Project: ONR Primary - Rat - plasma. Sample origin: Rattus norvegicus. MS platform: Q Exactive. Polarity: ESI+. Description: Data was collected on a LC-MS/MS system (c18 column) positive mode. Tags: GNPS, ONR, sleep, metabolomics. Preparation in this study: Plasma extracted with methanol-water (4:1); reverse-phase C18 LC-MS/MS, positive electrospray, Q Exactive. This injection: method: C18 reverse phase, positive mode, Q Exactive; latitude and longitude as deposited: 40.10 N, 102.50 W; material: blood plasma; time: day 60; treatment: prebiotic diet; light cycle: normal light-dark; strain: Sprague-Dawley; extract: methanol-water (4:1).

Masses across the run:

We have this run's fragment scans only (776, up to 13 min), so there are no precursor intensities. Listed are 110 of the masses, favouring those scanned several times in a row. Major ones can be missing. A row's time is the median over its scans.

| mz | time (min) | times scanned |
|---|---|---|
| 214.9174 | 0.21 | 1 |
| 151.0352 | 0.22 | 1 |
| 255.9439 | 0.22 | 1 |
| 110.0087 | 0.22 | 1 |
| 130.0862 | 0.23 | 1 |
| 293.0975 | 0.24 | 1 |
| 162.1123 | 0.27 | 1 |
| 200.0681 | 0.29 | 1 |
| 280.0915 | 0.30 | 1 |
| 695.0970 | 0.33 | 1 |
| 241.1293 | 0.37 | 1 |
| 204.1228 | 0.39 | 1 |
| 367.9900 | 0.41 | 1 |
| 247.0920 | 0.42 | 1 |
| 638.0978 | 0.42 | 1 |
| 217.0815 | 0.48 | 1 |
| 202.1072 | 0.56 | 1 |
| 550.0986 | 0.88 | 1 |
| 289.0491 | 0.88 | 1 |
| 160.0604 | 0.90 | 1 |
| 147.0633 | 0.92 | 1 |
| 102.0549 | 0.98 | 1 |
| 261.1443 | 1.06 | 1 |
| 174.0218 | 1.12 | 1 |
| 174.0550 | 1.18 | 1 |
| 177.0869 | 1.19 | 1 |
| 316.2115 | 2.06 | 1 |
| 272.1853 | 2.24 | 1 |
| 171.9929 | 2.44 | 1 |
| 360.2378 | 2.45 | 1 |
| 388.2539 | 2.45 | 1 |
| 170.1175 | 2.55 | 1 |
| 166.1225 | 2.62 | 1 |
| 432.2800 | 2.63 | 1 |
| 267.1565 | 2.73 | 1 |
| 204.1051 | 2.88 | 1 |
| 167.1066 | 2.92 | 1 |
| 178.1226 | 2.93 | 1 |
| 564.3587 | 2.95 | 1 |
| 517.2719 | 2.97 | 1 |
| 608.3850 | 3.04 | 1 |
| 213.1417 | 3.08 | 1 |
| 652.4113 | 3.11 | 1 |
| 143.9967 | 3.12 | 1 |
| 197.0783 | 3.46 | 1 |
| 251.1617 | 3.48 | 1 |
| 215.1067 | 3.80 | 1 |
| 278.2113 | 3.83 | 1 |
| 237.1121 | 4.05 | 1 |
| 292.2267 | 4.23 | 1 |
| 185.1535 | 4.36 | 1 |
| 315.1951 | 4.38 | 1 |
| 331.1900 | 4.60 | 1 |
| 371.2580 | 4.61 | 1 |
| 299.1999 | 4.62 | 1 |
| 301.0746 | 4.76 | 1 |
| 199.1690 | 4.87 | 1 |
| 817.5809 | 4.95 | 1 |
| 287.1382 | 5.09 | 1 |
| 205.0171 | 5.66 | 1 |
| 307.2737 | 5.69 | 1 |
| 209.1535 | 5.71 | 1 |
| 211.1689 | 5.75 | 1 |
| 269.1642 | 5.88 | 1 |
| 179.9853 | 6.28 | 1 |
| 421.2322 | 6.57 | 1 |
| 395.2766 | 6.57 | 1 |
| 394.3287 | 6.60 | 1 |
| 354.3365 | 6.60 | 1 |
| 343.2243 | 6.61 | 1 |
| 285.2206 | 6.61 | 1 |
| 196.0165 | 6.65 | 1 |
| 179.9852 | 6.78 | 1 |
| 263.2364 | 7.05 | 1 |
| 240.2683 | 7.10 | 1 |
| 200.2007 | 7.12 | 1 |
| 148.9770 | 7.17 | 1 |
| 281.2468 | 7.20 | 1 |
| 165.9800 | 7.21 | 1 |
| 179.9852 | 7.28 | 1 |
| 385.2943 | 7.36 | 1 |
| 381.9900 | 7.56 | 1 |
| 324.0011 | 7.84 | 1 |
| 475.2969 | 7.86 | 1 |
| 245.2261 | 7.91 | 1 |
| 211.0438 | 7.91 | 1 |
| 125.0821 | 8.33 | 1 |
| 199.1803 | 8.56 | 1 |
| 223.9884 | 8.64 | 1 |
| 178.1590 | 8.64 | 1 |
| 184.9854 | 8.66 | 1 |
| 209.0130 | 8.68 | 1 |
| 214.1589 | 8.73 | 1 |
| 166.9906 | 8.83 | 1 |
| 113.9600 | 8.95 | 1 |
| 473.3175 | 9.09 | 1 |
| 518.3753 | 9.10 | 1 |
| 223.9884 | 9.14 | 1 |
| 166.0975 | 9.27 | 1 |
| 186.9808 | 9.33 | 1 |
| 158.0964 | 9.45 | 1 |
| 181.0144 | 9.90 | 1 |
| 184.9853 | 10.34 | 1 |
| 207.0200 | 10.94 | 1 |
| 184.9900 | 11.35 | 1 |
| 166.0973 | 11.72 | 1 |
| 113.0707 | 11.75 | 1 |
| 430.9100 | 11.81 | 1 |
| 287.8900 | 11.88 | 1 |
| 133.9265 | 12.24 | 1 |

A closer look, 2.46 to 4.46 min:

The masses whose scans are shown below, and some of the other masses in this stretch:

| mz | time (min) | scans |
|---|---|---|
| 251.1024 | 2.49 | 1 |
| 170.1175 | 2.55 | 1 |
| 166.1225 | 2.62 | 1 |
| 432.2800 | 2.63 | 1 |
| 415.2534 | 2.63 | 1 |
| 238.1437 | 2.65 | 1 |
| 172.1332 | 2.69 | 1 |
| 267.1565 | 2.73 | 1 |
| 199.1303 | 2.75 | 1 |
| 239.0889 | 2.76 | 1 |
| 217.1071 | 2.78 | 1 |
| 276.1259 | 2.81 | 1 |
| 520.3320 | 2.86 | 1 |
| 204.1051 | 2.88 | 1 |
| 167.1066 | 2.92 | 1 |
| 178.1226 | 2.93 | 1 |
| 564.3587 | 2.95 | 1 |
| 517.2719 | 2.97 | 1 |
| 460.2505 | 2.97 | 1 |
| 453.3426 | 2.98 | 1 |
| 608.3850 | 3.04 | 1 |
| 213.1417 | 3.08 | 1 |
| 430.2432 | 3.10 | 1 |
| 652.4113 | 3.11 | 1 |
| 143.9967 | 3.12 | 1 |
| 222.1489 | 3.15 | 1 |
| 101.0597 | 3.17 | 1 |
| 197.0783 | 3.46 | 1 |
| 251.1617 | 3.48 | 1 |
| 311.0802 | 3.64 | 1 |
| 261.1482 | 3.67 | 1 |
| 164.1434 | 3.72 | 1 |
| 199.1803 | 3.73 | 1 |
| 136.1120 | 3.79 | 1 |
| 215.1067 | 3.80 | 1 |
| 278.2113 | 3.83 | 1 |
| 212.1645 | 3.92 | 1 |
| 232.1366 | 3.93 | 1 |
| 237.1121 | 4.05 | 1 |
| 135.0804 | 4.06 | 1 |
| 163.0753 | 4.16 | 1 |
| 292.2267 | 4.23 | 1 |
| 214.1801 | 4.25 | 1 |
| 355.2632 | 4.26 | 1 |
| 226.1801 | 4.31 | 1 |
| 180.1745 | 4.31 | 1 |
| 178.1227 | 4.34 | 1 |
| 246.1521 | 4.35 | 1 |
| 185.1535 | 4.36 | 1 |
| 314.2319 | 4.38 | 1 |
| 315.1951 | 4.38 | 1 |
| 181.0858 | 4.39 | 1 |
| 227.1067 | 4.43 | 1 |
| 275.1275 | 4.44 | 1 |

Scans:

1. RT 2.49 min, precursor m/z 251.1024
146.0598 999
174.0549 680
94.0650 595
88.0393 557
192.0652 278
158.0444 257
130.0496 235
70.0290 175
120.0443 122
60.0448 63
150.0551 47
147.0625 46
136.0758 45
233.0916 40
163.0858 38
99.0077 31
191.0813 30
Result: [M+H]+ of C12H14N2O4; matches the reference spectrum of CC(=O)NC(CC(=O)c1ccccc1N)C(=O)O.
Fragment ions: 233.0916 C12H13N2O3+ (loss of H2O); 192.0652 C10H10NO3+ (*C(CC(=O)c1ccccc1N)C(=O)O); 191.0813 C10H11N2O2+ (loss of C2H4O2); 174.0549 C10H8NO2+ (loss of C2H7NO2); 163.0858 C9H11N2O+ (loss of C3H4O3); 158.0444 C6H8NO4+ (*C(=O)CC(NC(C)=O)C(=O)O); 150.0551 C8H8NO2+; 146.0598 C9H8NO+; 136.0758 C8H10NO+ (*CC(=O)c1ccccc1N); 130.0496 C5H8NO3+ (*CC(NC(C)=O)C(=O)O); 120.0443 C7H6NO+ (*C(=O)c1ccccc1N); 99.0077 C4H3O3+; 94.0650 C6H8N+ (*c1ccccc1N); 88.0393 C3H6NO2+; 70.0290 C3H4NO+; 60.0448 C2H6NO+

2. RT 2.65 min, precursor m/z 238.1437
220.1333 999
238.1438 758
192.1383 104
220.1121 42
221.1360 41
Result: Likely formula C13H19NO3 ([M+H]+, ion C13H20NO3+).
Fragment ions: 238.1438 C13H20NO3+ precursor; 220.1333 C13H18NO2+ (loss of H2O); 192.1383 C12H18NO+ (loss of CH2O2)

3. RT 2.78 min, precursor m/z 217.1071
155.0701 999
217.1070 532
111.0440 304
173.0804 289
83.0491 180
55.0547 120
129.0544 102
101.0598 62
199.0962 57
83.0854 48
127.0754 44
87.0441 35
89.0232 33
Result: Likely formula C10H16O5 ([M+H]+, ion C10H17O5+).
Fragment ions: 217.1070 C10H17O5+ precursor; 199.0962 C10H15O4+ (loss of H2O); 173.0804 C8H13O4+ (loss of C2H4O); 155.0701 C8H11O3+ (loss of C2H6O2); 129.0544 C6H9O3+ (loss of C4H8O2); 127.0754 C7H11O2+ (loss of C3H6O3); 111.0440 C6H7O2+; 101.0598 C5H9O2+; 83.0854 C6H11+; 83.0491 C5H7O+; 55.0547 C4H7+

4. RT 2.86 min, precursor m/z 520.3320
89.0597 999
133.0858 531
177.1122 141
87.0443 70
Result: undecaethylene glycol, C22H46O12, [M+NH4]+, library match (level 2). SMILES C(COCCOCCOCCOCCOCCO)OCCOCCOCCOCCOCCO. (Organic oxygen compounds / Organooxygen compounds).
Fragment ions: 177.1122 C8H17O4+ (*CCOCCOCCOCCO); 133.0858 C6H13O3+ (*CCOCCOCCO); 89.0597 C4H9O2+ (*CCOCCO); 87.0443 C4H7O2+

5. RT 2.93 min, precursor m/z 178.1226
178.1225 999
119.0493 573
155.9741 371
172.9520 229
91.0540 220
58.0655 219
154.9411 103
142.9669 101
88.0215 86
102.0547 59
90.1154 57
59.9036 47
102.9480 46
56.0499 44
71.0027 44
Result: The ion is C11H16NO+.
Candidates for C11H16NO [M]+, with the chance of each: trimethyl(phenacyl)azanium, C[N+](C)(C)CC(=O)c1ccccc1 (0.23); (3-formylphenyl)methyl-trimethylazanium, C[N+](C)(C)Cc1cccc(C=O)c1 (0.18); (2-formylphenyl)methyl-trimethylazanium, C[N+](C)(C)Cc1ccccc1C=O (0.17); (4-formylphenyl)methyl-trimethylazanium, C[N+](C)(C)Cc1ccc(C=O)cc1 (0.04); none of these (0.38)
Fragment ions: 178.1225 C11H16NO+ precursor; 119.0493 C8H7O+ (loss of C3H9N); 91.0540 C7H7+ (loss of C4H9NO); 58.0655 C3H8N+; 56.0499 C3H6N+

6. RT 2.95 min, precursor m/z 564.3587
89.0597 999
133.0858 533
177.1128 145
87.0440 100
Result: Formula C24H50O13, ion [M+NH4]+. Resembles dodecaethylene glycol (OCCOCCOCCOCCOCCOCCOCCOCCOCCOCCOCCOCCO) but not peak for peak; possibly an isomer. Belongs to Organic oxygen compounds > Organooxygen compounds.
Fragment ions: 177.1128 C8H17O4+; 133.0858 C6H13O3+; 89.0597 C4H9O2+; 87.0440 C4H7O2+

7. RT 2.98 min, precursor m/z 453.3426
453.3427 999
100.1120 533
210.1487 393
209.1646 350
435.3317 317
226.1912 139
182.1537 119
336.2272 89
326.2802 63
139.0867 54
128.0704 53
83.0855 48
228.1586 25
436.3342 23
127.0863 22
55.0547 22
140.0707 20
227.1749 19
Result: The ion is C24H45N4O4+. Likely class: Lactams.
Fragment ions: 453.3427 C24H45N4O4+ precursor; 435.3317 C24H43N4O3+ (loss of H2O); 336.2272 C18H30N3O3+; 326.2802 C18H36N3O2+; 228.1586 C12H22NO3+; 226.1912 C12H24N3O+; 210.1487 C12H20NO2+; 209.1646 C12H21N2O+; 182.1537 C11H20NO+; 139.0867 C7H11N2O+; 128.0704 C6H10NO2+; 127.0863 C6H11N2O+; 100.1120 C6H14N+; 83.0855 C6H11+; 55.0547 C4H7+

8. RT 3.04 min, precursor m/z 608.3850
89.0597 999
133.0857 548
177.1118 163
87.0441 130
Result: C26H54O14, seen as [M+NH4]+; assigned to HO-PEG13-OH, OCCOCCOCCOCCOCCOCCOCCOCCOCCOCCOCCOCCOCCO. Likely class: Organooxygen compounds.
Candidates for C26H54O14 [M+NH4]+, with the chance of each: HO-PEG13-OH, OCCOCCOCCOCCOCCOCCOCCOCCOCCOCCOCCOCCOCCO (0.97); none of these (0.03)
Fragment ions: 177.1118 C8H17O4+ (*CCOCCOCCOCCO); 133.0857 C6H13O3+ (*CCOCCOCCO); 89.0597 C4H9O2+ (*CCOCCO); 87.0441 C4H7O2+

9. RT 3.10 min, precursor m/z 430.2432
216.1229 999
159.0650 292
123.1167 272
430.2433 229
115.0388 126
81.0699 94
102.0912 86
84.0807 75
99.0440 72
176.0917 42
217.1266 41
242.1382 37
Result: The ion is C21H36NO8+. Likely class: Carboxylic acids and derivatives.
Fragment ions: 430.2433 C21H36NO8+ precursor; 216.1229 C10H18NO4+; 176.0917 C7H14NO4+; 159.0650 C7H11O4+; 123.1167 C9H15+; 115.0388 C5H7O3+; 102.0912 C5H12NO+; 99.0440 C5H7O2+; 84.0807 C5H10N+; 81.0699 C6H9+

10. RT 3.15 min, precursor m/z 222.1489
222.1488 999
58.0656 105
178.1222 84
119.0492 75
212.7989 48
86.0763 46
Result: The ion is C13H20NO2+.
Fragment ions: 222.1488 C13H20NO2+ precursor; 178.1222 C11H16NO+ (loss of C2H4O); 119.0492 C8H7O+; 58.0656 C3H8N+

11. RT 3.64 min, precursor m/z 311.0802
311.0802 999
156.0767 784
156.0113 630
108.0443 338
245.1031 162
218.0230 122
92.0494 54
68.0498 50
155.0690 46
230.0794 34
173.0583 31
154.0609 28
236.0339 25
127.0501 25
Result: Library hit: Sulfadimethoxine; C12H14N4O4S; [M+H]+; COc1cc(NS(=O)(=O)c2ccc(N)cc2)nc(OC)n1.
Fragment ions: 311.0802 C12H15N4O4S+ precursor; 245.1031 C12H13N4O2+ (loss of H2O2S); 218.0230 C6H8N3O4S+ (*S(=O)(=O)Nc1cc(OC)nc(OC)n1); 156.0767 C6H10N3O2+ (*Nc1cc(OC)nc(OC)n1); 156.0113 C6H6NO2S+ (*S(=O)(=O)c1ccc(N)cc1); 154.0609 C6H8N3O2+ (*Nc1cc(OC)nc(OC)n1); 127.0501 C5H7N2O2+; 108.0443 C6H6NO+; 92.0494 C6H6N+ (*c1ccc(N)cc1)

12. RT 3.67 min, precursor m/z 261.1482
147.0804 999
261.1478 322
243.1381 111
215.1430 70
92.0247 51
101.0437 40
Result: The ion is C16H21O3+.
Fragment ions: 261.1478 C16H21O3+ precursor; 243.1381 C16H19O2+ (loss of H2O); 215.1430 C15H19O+ (loss of CH2O2); 147.0804 C10H11O+

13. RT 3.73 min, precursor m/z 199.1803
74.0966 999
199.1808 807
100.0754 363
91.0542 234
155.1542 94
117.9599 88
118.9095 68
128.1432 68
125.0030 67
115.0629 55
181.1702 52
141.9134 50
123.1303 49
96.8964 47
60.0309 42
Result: Likely formula C11H22N2O ([M+H]+, ion C11H23N2O+). Likely class: Organic carbonic acids and derivatives.
Candidates for C11H22N2O [M+H]+, with the chance of each: 3-cyclohexyl-1,1-diethylurea, CCN(CC)C(=O)NC1CCCCC1 (0.20); none of these (0.80)
Fragment ions: 199.1808 C11H23N2O+ precursor; 181.1702 C11H21N2+ (loss of H2O); 155.1542 C9H19N2+ (loss of C2H4O); 128.1432 C8H18N+ (loss of C3H5NO); 100.0754 C5H10NO+ (loss of C6H13N); 91.0542 C7H7+; 74.0966 C4H12N+

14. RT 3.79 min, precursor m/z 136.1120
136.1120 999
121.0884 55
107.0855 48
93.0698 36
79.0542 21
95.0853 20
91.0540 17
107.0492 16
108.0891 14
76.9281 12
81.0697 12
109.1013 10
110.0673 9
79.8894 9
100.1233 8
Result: The ion is C9H14N+.
Fragment ions: 136.1120 C9H14N+ precursor; 121.0884 C8H11N+•; 109.1013 C8H13+ (loss of HCN); 107.0855 C8H11+ (loss of CH3N); 95.0853 C7H11+ (loss of C2H3N); 93.0698 C7H9+ (loss of C2H5N); 91.0540 C7H7+ (loss of C2H7N); 81.0697 C6H9+ (loss of C3H5N); 79.0542 C6H7+ (loss of C3H7N)

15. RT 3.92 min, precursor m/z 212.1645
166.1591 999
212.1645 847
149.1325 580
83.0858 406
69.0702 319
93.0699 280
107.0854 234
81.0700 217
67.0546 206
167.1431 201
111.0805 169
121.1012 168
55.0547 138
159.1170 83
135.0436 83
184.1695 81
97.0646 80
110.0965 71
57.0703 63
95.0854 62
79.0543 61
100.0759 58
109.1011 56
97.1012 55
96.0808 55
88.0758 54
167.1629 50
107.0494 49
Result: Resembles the [M+H-H2O]+ spectrum of Dodecanedioic acid (O=C(O)CCCCCCCCCCC(=O)O, m/z 213.1485); the precursor differs by +HN -O. That gives C12H22NO2+. The formula is firmer than the structure.
Fragment ions: 212.1645 C12H22NO2+ precursor; 167.1431 C11H19O+ (loss of CH3NO); 166.1591 C11H20N+ (loss of CH2O2); 159.1170 C12H15+ (loss of 2 H2O + NH3); 149.1325 C11H17+ (loss of CH5NO2); 121.1012 C9H13+ (loss of C3H9NO2); 111.0805 C7H11O+; 110.0965 C7H12N+; 109.1011 C8H13+; 107.0854 C8H11+; 97.1012 C7H13+; 97.0646 C6H9O+; 96.0808 C6H10N+; 95.0854 C7H11+; 93.0699 C7H9+; 88.0758 C4H10NO+; 83.0858 C6H11+; 81.0700 C6H9+; 79.0543 C6H7+; 69.0702 C5H9+; 67.0546 C5H7+; 57.0703 C4H9+; 55.0547 C4H7+

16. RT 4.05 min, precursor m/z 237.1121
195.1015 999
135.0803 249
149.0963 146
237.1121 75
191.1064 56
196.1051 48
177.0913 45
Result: Likely formula C13H16O4 ([M+H]+, ion C13H17O4+).
Fragment ions: 237.1121 C13H17O4+ precursor; 195.1015 C11H15O3+ (loss of C2H2O); 191.1064 C12H15O2+ (loss of CH2O2); 177.0913 C11H13O2+ (loss of C2H4O2); 149.0963 C10H13O+ (loss of C3H4O3); 135.0803 C9H11O+

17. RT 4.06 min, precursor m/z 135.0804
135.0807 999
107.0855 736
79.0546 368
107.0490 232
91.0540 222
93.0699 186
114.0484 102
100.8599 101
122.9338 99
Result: The ion is C9H11O+.
Fragment ions: 135.0807 C9H11O+ precursor; 107.0855 C8H11+ (loss of CO); 107.0490 C7H7O+ (loss of C2H4); 93.0699 C7H9+ (loss of C2H2O); 91.0540 C7H7+ (loss of C2H4O); 79.0546 C6H7+ (loss of C3H4O)

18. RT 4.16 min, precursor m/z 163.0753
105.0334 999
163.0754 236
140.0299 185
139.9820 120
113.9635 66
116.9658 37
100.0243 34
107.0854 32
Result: The ion is C10H11O2+.
Candidates, with the chance of each: 3-hydroxypropyl benzoate, O=C(OCCCO)c1ccccc1 as [M+H-H2O]+ (0.05); Benzoylacetone, CC(=O)CC(=O)c1ccccc1 as [M+H]+ (0.05); Allyl benzoate, C=CCOC(=O)c1ccccc1 as [M+H]+ (0.04); none of these (0.86)
Fragment ions: 163.0754 C10H11O2+ precursor; 105.0334 C7H5O+ (loss of C3H6O)

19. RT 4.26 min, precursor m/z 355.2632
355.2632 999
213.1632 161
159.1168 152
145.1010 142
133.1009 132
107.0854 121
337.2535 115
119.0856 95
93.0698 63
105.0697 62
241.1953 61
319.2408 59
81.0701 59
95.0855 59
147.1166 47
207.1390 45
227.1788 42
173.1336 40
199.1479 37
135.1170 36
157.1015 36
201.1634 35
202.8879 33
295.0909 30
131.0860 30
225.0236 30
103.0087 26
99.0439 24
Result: The ion is C24H35O2+. Likely class: Steroids and steroid derivatives.
Fragment ions: 355.2632 C24H35O2+ precursor; 337.2535 C24H33O+ (loss of H2O); 319.2408 C24H31+ (loss of 2 H2O); 241.1953 C18H25+; 227.1788 C17H23+; 213.1632 C16H21+; 201.1634 C15H21+; 199.1479 C15H19+; 159.1168 C12H15+; 157.1015 C12H13+; 147.1166 C11H15+; 145.1010 C11H13+; 135.1170 C10H15+; 133.1009 C10H13+; 131.0860 C10H11+; 119.0856 C9H11+; 107.0854 C8H11+; 105.0697 C8H9+; 99.0439 C5H7O2+; 95.0855 C7H11+; 93.0698 C7H9+; 81.0701 C6H9+

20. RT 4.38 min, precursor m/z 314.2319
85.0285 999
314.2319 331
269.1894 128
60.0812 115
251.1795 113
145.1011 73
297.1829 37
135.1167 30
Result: CAR 10:1, C17H31NO4, [M+H]+; acylcarnitine by its class-specific fragments.
Fragment ions: 314.2319 C17H32NO4+ precursor; 145.1011 C11H13+; 85.0285 C4H5O2+; 60.0812 C3H10N+

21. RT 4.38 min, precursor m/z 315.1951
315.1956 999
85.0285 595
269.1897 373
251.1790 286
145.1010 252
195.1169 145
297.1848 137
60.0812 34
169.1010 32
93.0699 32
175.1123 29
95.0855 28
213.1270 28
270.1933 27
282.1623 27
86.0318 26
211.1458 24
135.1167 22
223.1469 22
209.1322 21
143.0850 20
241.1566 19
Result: The ion is C20H27O3+.
Fragment ions: 315.1956 C20H27O3+ precursor; 297.1848 C20H25O2+ (loss of H2O); 269.1897 C19H25O+ (loss of CH2O2); 251.1790 C19H23+ (loss of CH2O2 + H2O); 213.1270 C15H17O+; 195.1169 C15H15+; 175.1123 C12H15O+; 169.1010 C13H13+; 145.1010 C11H13+; 95.0855 C7H11+; 93.0699 C7H9+; 85.0285 C4H5O2+

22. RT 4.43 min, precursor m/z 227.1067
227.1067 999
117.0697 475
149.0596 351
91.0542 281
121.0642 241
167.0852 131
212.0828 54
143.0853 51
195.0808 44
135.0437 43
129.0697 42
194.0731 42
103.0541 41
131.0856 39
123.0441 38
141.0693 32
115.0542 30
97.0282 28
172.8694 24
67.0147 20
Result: The ion is C15H15O2+.
Fragment ions: 227.1067 C15H15O2+ precursor; 212.0828 C14H12O2+•; 195.0808 C14H11O+ (loss of CH4O); 167.0852 C13H11+ (loss of C2H4O2); 149.0596 C9H9O2+ (loss of C6H6); 143.0853 C11H11+ (loss of C4H4O2); 141.0693 C11H9+ (loss of C4H6O2); 135.0437 C8H7O2+ (loss of C7H8); 131.0856 C10H11+ (loss of C5H4O2); 129.0697 C10H9+ (loss of C5H6O2); 123.0441 C7H7O2+; 121.0642 C8H9O+; 117.0697 C9H9+; 115.0542 C9H7+; 103.0541 C8H7+; 97.0282 C5H5O2+; 91.0542 C7H7+

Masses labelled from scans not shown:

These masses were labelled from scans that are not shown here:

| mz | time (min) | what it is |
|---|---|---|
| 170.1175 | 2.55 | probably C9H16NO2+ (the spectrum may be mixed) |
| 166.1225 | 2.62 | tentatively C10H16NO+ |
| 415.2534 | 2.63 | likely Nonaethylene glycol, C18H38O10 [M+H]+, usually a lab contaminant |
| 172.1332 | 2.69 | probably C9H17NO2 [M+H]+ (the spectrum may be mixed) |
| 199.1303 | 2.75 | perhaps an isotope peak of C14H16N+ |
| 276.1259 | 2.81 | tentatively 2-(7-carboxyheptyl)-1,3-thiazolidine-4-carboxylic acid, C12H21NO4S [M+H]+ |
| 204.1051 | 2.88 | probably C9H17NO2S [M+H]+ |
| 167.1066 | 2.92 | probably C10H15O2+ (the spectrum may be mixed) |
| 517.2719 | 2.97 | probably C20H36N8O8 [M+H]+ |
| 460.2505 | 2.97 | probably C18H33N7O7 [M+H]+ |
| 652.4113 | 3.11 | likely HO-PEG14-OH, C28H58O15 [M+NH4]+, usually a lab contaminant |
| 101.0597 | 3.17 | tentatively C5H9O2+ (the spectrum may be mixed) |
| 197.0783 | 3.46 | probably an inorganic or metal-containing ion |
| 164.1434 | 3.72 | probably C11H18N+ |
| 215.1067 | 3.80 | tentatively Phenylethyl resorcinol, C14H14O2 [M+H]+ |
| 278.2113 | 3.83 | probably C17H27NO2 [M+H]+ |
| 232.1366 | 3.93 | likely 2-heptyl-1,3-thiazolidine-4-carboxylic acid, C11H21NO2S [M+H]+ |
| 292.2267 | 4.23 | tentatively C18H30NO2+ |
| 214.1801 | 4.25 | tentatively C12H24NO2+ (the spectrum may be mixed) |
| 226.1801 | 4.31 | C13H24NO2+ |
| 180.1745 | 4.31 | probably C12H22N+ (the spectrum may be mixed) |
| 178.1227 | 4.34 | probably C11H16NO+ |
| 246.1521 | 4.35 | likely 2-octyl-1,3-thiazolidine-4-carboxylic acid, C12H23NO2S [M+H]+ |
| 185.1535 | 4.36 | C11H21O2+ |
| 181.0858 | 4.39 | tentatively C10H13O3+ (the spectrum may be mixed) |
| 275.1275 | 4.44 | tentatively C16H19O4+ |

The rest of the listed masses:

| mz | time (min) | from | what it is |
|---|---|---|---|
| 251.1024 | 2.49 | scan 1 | putatively CC(=O)NC(CC(=O)c1ccccc1N)C(=O)O, C12H14N2O4 [M+H]+ |
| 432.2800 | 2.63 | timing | probably [M+NH4]+ of the molecule that gives 415.2534 (likely Nonaethylene glycol), usually a lab contaminant |
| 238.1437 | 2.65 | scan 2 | probably C13H19NO3 [M+H]+ |
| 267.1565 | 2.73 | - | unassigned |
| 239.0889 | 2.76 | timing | probably [M+Na]+ of the molecule that gives 217.1071 (C10H16O5) |
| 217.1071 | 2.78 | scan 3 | probably C10H16O5 [M+H]+ |
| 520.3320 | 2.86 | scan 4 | putatively undecaethylene glycol, C22H46O12 [M+NH4]+, usually a lab contaminant |
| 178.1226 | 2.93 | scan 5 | C11H16NO+ |
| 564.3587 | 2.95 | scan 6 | tentatively dodecaethylene glycol or an isomer, C24H50O13 [M+NH4]+, usually a lab contaminant |
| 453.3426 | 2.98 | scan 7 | C24H45N4O4+ |
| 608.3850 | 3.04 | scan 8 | HO-PEG13-OH, C26H54O14 [M+NH4]+, usually a lab contaminant |
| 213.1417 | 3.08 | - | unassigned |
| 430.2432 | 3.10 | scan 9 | C21H36NO8+ |
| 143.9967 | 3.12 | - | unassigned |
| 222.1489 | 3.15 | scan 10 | C13H20NO2+ |
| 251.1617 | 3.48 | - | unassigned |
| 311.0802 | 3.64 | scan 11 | putatively Sulfadimethoxine, C12H14N4O4S [M+H]+, often an added standard |
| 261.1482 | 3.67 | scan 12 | C16H21O3+ |
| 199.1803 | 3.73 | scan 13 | probably C11H22N2O [M+H]+ |
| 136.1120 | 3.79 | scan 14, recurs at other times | C9H14N+ (perhaps background, or a peak's tail) |
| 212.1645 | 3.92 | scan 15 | C12H22NO2+ |
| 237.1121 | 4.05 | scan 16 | probably C13H16O4 [M+H]+ |
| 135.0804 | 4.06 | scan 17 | C9H11O+ |
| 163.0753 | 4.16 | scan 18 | C10H11O2+ |
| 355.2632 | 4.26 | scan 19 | C24H35O2+ |
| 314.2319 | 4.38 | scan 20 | CAR 10:1, C17H31NO4 [M+H]+ |
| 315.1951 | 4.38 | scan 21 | C20H27O3+ |
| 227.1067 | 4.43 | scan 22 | C15H15O2+ |

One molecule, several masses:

- At 2.63 min, 2 masses probably come from one molecule, likely Nonaethylene glycol (C18H38O10), usually a lab contaminant: 415.2534 [M+H]+ and 432.2800 [M+NH4]+.
- At 2.78 min, 2 masses probably come from one molecule, C10H16O5: 217.1071 [M+H]+ and 239.0889 [M+Na]+.